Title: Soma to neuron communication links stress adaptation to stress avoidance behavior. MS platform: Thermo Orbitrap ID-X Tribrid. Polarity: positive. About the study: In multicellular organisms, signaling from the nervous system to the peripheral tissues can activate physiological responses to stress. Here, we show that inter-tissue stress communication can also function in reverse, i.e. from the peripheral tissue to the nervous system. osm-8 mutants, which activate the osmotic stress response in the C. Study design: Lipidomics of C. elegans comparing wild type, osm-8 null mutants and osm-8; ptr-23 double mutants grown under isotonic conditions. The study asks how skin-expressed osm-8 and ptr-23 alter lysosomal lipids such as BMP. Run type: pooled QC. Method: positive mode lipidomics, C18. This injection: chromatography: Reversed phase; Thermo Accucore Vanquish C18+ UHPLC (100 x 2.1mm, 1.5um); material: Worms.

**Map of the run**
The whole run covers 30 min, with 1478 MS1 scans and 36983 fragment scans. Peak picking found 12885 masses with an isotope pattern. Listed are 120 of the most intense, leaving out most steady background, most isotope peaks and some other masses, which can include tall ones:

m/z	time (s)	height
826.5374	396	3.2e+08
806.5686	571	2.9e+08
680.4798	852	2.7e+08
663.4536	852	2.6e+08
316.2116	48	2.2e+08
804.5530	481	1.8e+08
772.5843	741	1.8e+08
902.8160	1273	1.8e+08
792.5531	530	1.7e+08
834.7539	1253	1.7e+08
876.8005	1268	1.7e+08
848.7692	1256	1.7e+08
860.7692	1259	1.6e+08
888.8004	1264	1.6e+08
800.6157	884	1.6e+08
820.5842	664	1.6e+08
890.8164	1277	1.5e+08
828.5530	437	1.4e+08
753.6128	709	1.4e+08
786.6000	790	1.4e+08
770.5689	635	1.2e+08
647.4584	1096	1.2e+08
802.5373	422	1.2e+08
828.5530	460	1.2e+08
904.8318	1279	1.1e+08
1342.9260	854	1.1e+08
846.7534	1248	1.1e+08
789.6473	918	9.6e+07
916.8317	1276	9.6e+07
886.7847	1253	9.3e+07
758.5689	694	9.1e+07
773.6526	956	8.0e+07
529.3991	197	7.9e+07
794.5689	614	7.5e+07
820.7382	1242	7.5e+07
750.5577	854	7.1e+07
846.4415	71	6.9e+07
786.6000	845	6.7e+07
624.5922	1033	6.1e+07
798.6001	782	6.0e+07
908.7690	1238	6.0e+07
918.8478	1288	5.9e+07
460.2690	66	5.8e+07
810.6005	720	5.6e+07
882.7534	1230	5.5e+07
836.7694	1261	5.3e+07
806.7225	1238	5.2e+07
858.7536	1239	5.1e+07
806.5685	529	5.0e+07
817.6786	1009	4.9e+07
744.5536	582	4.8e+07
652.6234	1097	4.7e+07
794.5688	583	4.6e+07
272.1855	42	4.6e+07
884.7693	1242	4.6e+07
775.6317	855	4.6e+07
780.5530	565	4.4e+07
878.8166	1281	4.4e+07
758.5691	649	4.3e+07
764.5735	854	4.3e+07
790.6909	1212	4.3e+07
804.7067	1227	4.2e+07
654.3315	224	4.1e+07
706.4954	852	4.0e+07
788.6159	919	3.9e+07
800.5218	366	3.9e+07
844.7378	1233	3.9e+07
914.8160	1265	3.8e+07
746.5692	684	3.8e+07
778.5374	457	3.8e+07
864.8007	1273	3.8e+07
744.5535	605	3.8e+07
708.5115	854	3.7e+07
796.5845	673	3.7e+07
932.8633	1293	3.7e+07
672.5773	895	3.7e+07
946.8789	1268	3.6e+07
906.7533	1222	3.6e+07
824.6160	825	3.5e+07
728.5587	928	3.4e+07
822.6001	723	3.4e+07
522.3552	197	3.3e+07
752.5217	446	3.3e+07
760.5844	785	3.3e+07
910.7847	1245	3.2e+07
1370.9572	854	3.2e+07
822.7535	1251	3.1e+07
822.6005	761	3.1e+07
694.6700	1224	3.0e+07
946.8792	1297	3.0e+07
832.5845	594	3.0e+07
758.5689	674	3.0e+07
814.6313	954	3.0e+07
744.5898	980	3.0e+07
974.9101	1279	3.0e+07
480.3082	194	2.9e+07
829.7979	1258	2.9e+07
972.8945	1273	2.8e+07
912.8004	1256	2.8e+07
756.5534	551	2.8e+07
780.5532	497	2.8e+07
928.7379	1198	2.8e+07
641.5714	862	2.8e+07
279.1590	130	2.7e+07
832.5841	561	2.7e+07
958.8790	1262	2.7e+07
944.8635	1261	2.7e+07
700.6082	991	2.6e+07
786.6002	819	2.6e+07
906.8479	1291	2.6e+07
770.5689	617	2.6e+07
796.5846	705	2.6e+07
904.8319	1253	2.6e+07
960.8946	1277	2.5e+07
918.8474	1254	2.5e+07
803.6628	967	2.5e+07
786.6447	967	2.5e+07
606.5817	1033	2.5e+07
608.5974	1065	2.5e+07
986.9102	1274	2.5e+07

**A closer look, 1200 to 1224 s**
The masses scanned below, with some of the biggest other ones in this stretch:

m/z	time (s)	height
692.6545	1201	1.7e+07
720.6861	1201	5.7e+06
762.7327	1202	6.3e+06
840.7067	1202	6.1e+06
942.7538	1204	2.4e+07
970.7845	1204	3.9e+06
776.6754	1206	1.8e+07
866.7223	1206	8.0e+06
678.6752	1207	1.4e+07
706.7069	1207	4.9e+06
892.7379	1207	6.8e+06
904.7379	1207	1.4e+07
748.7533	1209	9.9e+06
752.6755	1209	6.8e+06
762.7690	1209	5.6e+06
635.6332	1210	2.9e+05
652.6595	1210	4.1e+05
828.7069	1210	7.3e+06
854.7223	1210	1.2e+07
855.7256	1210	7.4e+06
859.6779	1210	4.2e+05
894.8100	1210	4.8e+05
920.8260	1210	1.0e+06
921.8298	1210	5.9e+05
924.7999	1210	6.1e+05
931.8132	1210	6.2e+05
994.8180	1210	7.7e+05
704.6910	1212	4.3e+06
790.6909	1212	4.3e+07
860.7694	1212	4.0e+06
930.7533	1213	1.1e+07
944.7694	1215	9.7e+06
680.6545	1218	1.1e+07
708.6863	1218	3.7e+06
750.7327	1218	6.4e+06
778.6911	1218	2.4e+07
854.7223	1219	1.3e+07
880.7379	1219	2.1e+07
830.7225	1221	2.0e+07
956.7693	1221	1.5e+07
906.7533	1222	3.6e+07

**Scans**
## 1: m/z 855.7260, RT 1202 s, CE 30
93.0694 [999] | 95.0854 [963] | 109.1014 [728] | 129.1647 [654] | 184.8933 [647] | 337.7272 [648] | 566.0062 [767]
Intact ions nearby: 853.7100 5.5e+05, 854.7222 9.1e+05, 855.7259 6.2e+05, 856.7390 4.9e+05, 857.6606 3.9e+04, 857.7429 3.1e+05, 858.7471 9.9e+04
Best ion formula, uncertain: C54H96NO6+. The selected precursor is its M+1 isotope peak.

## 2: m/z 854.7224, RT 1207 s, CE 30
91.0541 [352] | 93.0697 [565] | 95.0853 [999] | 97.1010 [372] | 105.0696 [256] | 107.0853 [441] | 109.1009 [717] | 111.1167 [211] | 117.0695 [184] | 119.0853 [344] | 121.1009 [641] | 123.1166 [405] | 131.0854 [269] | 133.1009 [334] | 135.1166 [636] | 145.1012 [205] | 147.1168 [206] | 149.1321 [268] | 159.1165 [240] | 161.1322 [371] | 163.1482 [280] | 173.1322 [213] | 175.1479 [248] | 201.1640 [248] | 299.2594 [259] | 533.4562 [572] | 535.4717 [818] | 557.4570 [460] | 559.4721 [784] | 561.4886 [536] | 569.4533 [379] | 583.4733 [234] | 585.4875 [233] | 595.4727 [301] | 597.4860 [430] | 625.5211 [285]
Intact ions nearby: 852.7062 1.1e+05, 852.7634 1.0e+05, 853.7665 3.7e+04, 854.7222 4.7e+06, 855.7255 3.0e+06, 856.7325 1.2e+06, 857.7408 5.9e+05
Composition C54H96NO6+; not identified further. (p = 0.99). Class: Glycerolipids.
Assigned peaks:
91.0541 = C7H7+
93.0697 = C7H9+
95.0853 = C7H11+
97.1010 = C7H13+
105.0696 = C8H9+
107.0853 = C8H11+
109.1009 = C8H13+
111.1167 = C8H15+
117.0695 = C9H9+
119.0853 = C9H11+
121.1009 = C9H13+
123.1166 = C9H15+
131.0854 = C10H11+
133.1009 = C10H13+
135.1166 = C10H15+
145.1012 = C11H13+
147.1168 = C11H15+
149.1321 = C11H17+
159.1165 = C12H15+
161.1322 = C12H17+
163.1482 = C12H19+
173.1322 = C13H17+
175.1479 = C13H19+
201.1640 = C15H21+
299.2594 = C21H33N+•
533.4562 = C34H61O4+
535.4717 = C34H63O4+
559.4721 = C36H63O4+
561.4886 = C39H63NO+•
585.4875 = C38H65O4+
597.4860 = C39H65O4+

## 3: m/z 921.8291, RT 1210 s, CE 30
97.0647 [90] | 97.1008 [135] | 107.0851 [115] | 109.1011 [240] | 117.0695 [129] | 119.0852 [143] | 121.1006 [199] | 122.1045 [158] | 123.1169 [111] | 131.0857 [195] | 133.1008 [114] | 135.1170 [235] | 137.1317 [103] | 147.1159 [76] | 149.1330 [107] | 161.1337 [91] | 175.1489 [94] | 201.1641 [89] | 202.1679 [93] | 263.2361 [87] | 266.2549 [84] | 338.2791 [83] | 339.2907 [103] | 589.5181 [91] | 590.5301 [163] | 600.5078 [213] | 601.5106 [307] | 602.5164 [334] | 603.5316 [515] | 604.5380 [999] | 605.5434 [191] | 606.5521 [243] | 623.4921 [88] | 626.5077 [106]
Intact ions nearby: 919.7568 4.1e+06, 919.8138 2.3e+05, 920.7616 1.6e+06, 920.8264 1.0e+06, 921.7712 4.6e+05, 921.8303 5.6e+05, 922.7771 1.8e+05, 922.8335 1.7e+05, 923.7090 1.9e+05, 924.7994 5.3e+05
Fragments with one fitting formula: 135.1170 C10H15+, 133.1008 C10H13+, 131.0857 C10H11+, 123.1169 C9H15+, 121.1006 C9H13+, 119.0852 C9H11+, 117.0695 C9H9+, 109.1011 C8H13+, 107.0851 C8H11+, 97.1008 C7H13+, 97.0647 C6H9O+.

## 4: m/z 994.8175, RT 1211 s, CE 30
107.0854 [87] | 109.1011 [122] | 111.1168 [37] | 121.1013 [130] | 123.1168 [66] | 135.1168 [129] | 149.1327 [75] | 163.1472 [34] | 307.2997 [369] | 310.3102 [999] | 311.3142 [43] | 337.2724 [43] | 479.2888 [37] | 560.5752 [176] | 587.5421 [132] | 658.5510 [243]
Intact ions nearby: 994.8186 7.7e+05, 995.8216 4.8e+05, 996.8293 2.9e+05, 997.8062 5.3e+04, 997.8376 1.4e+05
C59H113NO8P+; most likely C59H112NO8P as [M+H]+. No structure assigned. (p = 0.72).
Assigned peaks:
107.0854 = C8H11+
109.1011 = C8H13+
121.1013 = C9H13+
123.1168 = C9H15+
135.1168 = C10H15+
149.1327 = C11H17+
307.2997 = C21H39O+
310.3102 = C20H40NO+
337.2724 = C21H37O3+
560.5752 = C38H74NO+
658.5510 = C38H77NO5P+

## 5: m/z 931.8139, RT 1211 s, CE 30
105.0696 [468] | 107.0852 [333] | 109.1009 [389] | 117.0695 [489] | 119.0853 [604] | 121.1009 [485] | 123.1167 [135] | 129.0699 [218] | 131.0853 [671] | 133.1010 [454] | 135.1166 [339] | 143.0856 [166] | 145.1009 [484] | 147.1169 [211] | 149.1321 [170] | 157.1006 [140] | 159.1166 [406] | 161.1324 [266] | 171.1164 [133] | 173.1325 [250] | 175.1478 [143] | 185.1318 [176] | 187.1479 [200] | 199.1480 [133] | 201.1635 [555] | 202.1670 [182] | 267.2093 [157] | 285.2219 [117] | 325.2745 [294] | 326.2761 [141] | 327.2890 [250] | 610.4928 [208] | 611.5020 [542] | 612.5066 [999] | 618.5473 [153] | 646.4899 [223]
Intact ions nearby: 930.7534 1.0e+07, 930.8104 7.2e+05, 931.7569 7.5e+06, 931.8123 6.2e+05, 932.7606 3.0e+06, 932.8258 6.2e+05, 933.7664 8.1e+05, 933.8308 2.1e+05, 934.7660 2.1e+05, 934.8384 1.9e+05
Fragments with one fitting formula: 173.1325 C13H17+, 171.1164 C13H15+, 161.1324 C12H17+, 159.1166 C12H15+, 157.1006 C12H13+, 149.1321 C11H17+, 147.1169 C11H15+, 145.1009 C11H13+, 143.0856 C11H11+, 135.1166 C10H15+, 133.1010 C10H13+, 131.0853 C10H11+, 129.0699 C10H9+, 123.1167 C9H15+, 121.1009 C9H13+, 119.0853 C9H11+, 117.0695 C9H9+, 109.1009 C8H13+, 107.0852 C8H11+, 105.0696 C8H9+. The spectrum may be mixed.

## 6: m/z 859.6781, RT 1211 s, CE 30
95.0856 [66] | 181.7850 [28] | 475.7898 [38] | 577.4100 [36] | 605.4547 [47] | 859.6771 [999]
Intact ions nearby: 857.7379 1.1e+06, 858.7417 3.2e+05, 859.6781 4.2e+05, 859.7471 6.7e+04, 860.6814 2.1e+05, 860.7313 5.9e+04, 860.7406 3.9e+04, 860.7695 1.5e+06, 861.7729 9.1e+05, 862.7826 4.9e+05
Best ion formula, uncertain: C54H92NaO6+.
Assigned peaks:
95.0856 = C7H11+
605.4547 = C40H61O4+
859.6771 = C54H92NaO6+ precursor

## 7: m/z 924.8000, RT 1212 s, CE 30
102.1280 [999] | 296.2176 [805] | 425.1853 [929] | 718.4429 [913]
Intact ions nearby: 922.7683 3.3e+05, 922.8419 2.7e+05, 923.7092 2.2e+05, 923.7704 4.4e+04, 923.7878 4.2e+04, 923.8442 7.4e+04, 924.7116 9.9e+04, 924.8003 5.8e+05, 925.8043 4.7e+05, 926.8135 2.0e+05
Best ion formula, uncertain: C59H106NO6+.

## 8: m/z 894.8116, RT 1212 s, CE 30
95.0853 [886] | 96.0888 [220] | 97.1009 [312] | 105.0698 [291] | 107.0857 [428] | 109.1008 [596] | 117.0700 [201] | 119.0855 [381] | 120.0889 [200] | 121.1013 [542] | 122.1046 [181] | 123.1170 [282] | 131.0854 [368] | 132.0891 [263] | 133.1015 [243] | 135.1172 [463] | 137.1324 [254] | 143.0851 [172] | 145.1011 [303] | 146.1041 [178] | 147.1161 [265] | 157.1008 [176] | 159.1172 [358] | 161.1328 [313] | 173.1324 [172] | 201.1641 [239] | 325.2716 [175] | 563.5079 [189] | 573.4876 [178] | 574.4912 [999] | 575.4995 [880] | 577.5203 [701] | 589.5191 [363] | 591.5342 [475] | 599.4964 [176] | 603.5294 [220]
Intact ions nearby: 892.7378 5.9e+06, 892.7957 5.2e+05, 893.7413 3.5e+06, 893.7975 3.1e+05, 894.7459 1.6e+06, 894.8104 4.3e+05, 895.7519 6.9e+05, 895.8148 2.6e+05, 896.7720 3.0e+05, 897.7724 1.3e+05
Best ion formula, uncertain: C55H108NO7+. (p = 0.55) The spectrum may be mixed.
Assigned peaks:
95.0853 = C7H11+
97.1009 = C7H13+
105.0698 = C8H9+
107.0857 = C8H11+
109.1008 = C8H13+
117.0700 = C9H9+
119.0855 = C9H11+
121.1013 = C9H13+
123.1170 = C9H15+
131.0854 = C10H11+
133.1015 = C10H13+
135.1172 = C10H15+
137.1324 = C10H17+
143.0851 = C11H11+
145.1011 = C11H13+
147.1161 = C11H15+
157.1008 = C12H13+
159.1172 = C12H15+
161.1328 = C12H17+
173.1324 = C13H17+
201.1641 = C15H21+
591.5342 = C38H71O4+

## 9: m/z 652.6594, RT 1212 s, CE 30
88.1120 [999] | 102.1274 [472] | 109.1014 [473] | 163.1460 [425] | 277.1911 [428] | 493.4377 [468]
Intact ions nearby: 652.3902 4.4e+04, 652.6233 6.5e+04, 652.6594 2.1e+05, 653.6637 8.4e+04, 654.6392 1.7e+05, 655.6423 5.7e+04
Best ion formula, uncertain: C42H86NO3+. This scan alone may not settle the call. (p = 0.83).
Assigned peaks:
109.1014 = C8H13+

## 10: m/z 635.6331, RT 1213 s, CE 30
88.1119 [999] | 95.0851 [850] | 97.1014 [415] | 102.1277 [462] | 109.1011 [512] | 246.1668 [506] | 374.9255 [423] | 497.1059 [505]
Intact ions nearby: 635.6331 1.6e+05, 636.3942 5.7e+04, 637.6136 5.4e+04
Best ion formula, uncertain: C42H83O3+. This ion alone may not settle the call. Some main peaks are unassigned, so the spectrum may be mixed.

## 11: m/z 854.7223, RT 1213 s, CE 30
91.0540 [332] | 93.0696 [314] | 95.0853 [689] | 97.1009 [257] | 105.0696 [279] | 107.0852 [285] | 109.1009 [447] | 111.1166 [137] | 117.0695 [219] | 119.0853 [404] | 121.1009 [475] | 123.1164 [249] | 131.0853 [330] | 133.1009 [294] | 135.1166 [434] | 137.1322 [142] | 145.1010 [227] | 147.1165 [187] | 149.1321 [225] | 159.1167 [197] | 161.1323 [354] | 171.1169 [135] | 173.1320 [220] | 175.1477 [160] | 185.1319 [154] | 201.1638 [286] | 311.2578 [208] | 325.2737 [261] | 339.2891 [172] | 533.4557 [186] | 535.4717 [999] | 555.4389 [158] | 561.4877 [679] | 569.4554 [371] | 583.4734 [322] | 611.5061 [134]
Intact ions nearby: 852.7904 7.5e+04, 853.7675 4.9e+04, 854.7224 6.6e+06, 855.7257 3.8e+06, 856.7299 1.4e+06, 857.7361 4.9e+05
[M+NH4]+ of TG 51:6, C54H92O6 (rule-based lipid annotation).
Assigned peaks:
91.0540 = C7H7+
93.0696 = C7H9+
95.0853 = C7H11+
97.1009 = C7H13+
105.0696 = C8H9+
107.0852 = C8H11+
109.1009 = C8H13+
111.1166 = C8H15+
117.0695 = C9H9+
119.0853 = C9H11+
121.1009 = C9H13+
123.1164 = C9H15+
131.0853 = C10H11+
133.1009 = C10H13+
135.1166 = C10H15+
137.1322 = C10H17+
145.1010 = C11H13+
147.1165 = C11H15+
149.1321 = C11H17+
159.1167 = C12H15+
161.1323 = C12H17+
171.1169 = C13H15+
173.1320 = C13H17+
175.1477 = C13H19+
185.1319 = C14H17+
201.1638 = C15H21+
311.2578 = C19H35O3+
325.2737 = C20H37O3+
339.2891 = C21H39O3+
533.4557 = C34H61O4+
535.4717 = C34H63O4+
555.4389 = C36H59O4+
561.4877 = C36H65O4+
569.4554 = C37H61O4+

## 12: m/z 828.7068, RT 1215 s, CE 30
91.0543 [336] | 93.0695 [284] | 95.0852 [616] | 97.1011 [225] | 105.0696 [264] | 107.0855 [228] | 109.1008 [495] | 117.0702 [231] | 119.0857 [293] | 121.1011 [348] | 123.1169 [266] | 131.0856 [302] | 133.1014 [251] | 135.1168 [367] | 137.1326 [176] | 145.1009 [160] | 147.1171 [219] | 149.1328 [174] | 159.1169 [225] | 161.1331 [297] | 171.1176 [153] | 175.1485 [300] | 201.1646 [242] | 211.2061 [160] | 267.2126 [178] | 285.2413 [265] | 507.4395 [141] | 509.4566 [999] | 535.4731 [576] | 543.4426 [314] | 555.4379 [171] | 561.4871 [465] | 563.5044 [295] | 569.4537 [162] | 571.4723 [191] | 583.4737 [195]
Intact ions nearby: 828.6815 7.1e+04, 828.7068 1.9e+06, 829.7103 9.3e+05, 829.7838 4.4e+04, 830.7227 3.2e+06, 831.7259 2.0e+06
Composition C52H94NO6+; not identified further. (p = 1.00). Class: Glycerolipids.
Assigned peaks:
91.0543 = C7H7+
93.0695 = C7H9+
95.0852 = C7H11+
97.1011 = C7H13+
105.0696 = C8H9+
107.0855 = C8H11+
109.1008 = C8H13+
117.0702 = C9H9+
119.0857 = C9H11+
121.1011 = C9H13+
123.1169 = C9H15+
131.0856 = C10H11+
133.1014 = C10H13+
135.1168 = C10H15+
137.1326 = C10H17+
145.1009 = C11H13+
147.1171 = C11H15+
149.1328 = C11H17+
159.1169 = C12H15+
161.1331 = C12H17+
175.1485 = C13H19+
211.2061 = C14H27O+
285.2413 = C17H33O3+
507.4395 = C32H59O4+
509.4566 = C32H61O4+
535.4731 = C37H61NO+•
561.4871 = C36H65O4+
563.5044 = C39H65NO+•
569.4537 = C37H61O4+
571.4723 = C37H63O4+

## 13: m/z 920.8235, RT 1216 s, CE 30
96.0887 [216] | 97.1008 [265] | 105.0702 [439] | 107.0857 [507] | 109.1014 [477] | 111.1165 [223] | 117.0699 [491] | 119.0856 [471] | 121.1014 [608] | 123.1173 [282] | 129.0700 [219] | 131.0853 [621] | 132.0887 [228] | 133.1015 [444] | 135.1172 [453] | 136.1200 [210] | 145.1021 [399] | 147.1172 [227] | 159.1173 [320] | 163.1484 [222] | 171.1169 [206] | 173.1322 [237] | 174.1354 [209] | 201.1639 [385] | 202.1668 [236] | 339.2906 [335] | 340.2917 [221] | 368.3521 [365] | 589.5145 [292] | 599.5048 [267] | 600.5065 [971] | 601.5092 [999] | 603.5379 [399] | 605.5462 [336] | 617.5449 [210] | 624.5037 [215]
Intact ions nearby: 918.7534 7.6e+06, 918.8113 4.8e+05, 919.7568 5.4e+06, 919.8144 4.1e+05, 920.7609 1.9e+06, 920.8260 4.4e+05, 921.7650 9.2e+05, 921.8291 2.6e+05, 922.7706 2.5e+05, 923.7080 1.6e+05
Fragments with one fitting formula: 173.1322 C13H17+, 171.1169 C13H15+, 131.0853 C10H11+, 129.0700 C10H9+, 121.1014 C9H13+, 119.0856 C9H11+, 117.0699 C9H9+, 111.1165 C8H15+, 109.1014 C8H13+, 107.0857 C8H11+, 97.1008 C7H13+. The spectrum may be mixed.

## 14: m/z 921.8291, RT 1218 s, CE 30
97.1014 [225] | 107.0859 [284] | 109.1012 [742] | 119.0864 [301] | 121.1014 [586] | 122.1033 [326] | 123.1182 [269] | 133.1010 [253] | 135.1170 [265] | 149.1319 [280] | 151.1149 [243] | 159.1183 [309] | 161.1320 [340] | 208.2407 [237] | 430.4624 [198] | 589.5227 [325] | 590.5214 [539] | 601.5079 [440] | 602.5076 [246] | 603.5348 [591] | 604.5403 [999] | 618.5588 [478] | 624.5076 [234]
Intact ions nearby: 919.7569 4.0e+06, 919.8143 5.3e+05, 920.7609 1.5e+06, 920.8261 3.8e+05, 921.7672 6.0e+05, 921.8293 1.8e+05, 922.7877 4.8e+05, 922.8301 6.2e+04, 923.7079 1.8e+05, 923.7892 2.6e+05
Fragments with one fitting formula: 161.1320 C12H17+, 149.1319 C11H17+, 135.1170 C10H15+, 133.1010 C10H13+, 121.1014 C9H13+, 109.1012 C8H13+, 97.1014 C7H13+. The spectrum may be mixed.

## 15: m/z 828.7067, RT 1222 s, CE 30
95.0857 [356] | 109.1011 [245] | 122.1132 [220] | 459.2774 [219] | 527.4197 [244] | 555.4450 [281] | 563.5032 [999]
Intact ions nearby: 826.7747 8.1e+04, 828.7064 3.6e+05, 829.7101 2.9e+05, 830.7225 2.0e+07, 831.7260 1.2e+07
Best ion formula, uncertain: C52H94NO6+.
Assigned peaks:
95.0857 = C7H11+
109.1011 = C8H13+
563.5032 = C36H67O4+

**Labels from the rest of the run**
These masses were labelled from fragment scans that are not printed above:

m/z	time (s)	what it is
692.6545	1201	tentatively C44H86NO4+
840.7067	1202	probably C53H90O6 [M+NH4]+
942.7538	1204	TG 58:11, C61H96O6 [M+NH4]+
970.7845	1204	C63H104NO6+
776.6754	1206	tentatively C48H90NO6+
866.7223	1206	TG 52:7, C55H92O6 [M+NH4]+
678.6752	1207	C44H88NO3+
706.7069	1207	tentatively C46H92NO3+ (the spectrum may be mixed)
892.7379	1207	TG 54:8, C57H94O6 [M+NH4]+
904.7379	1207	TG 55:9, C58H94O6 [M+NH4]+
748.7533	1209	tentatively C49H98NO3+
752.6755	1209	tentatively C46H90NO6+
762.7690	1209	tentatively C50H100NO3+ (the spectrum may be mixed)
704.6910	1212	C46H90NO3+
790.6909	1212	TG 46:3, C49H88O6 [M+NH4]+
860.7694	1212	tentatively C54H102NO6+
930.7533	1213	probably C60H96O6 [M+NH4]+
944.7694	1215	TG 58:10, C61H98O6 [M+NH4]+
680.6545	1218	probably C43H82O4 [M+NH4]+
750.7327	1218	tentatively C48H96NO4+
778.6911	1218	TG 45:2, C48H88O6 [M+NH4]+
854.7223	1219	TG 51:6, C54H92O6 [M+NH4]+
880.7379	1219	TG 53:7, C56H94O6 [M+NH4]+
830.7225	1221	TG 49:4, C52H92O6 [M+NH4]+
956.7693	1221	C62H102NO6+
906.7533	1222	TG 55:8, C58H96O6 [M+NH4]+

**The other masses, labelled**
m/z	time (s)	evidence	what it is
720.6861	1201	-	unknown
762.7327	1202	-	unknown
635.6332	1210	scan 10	tentatively C42H83O3+ (the spectrum may be mixed)
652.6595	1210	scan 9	tentatively C42H86NO3+
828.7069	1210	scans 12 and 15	C52H94NO6+
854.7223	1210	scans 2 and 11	TG 51:6, C54H92O6 [M+NH4]+
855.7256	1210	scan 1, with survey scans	probably an isotope peak of 854.7223
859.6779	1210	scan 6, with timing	probably [M+Na]+ of the molecule that gives 854.7223 (TG 51:6)
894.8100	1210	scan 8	tentatively C55H108NO7+ (the spectrum may be mixed)
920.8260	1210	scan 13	unknown
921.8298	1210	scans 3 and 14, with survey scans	probably an isotope peak of 920.8260
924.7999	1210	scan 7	tentatively C59H106NO6+
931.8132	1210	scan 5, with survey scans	probably an isotope peak of 930.8105
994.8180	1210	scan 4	probably C59H112NO8P [M+H]+
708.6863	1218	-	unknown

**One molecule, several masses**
- At 1210 s, 2 masses probably come from one molecule, TG 51:6 (C54H92O6): 854.7223 [M+NH4]+ and 859.6779 [M+Na]+.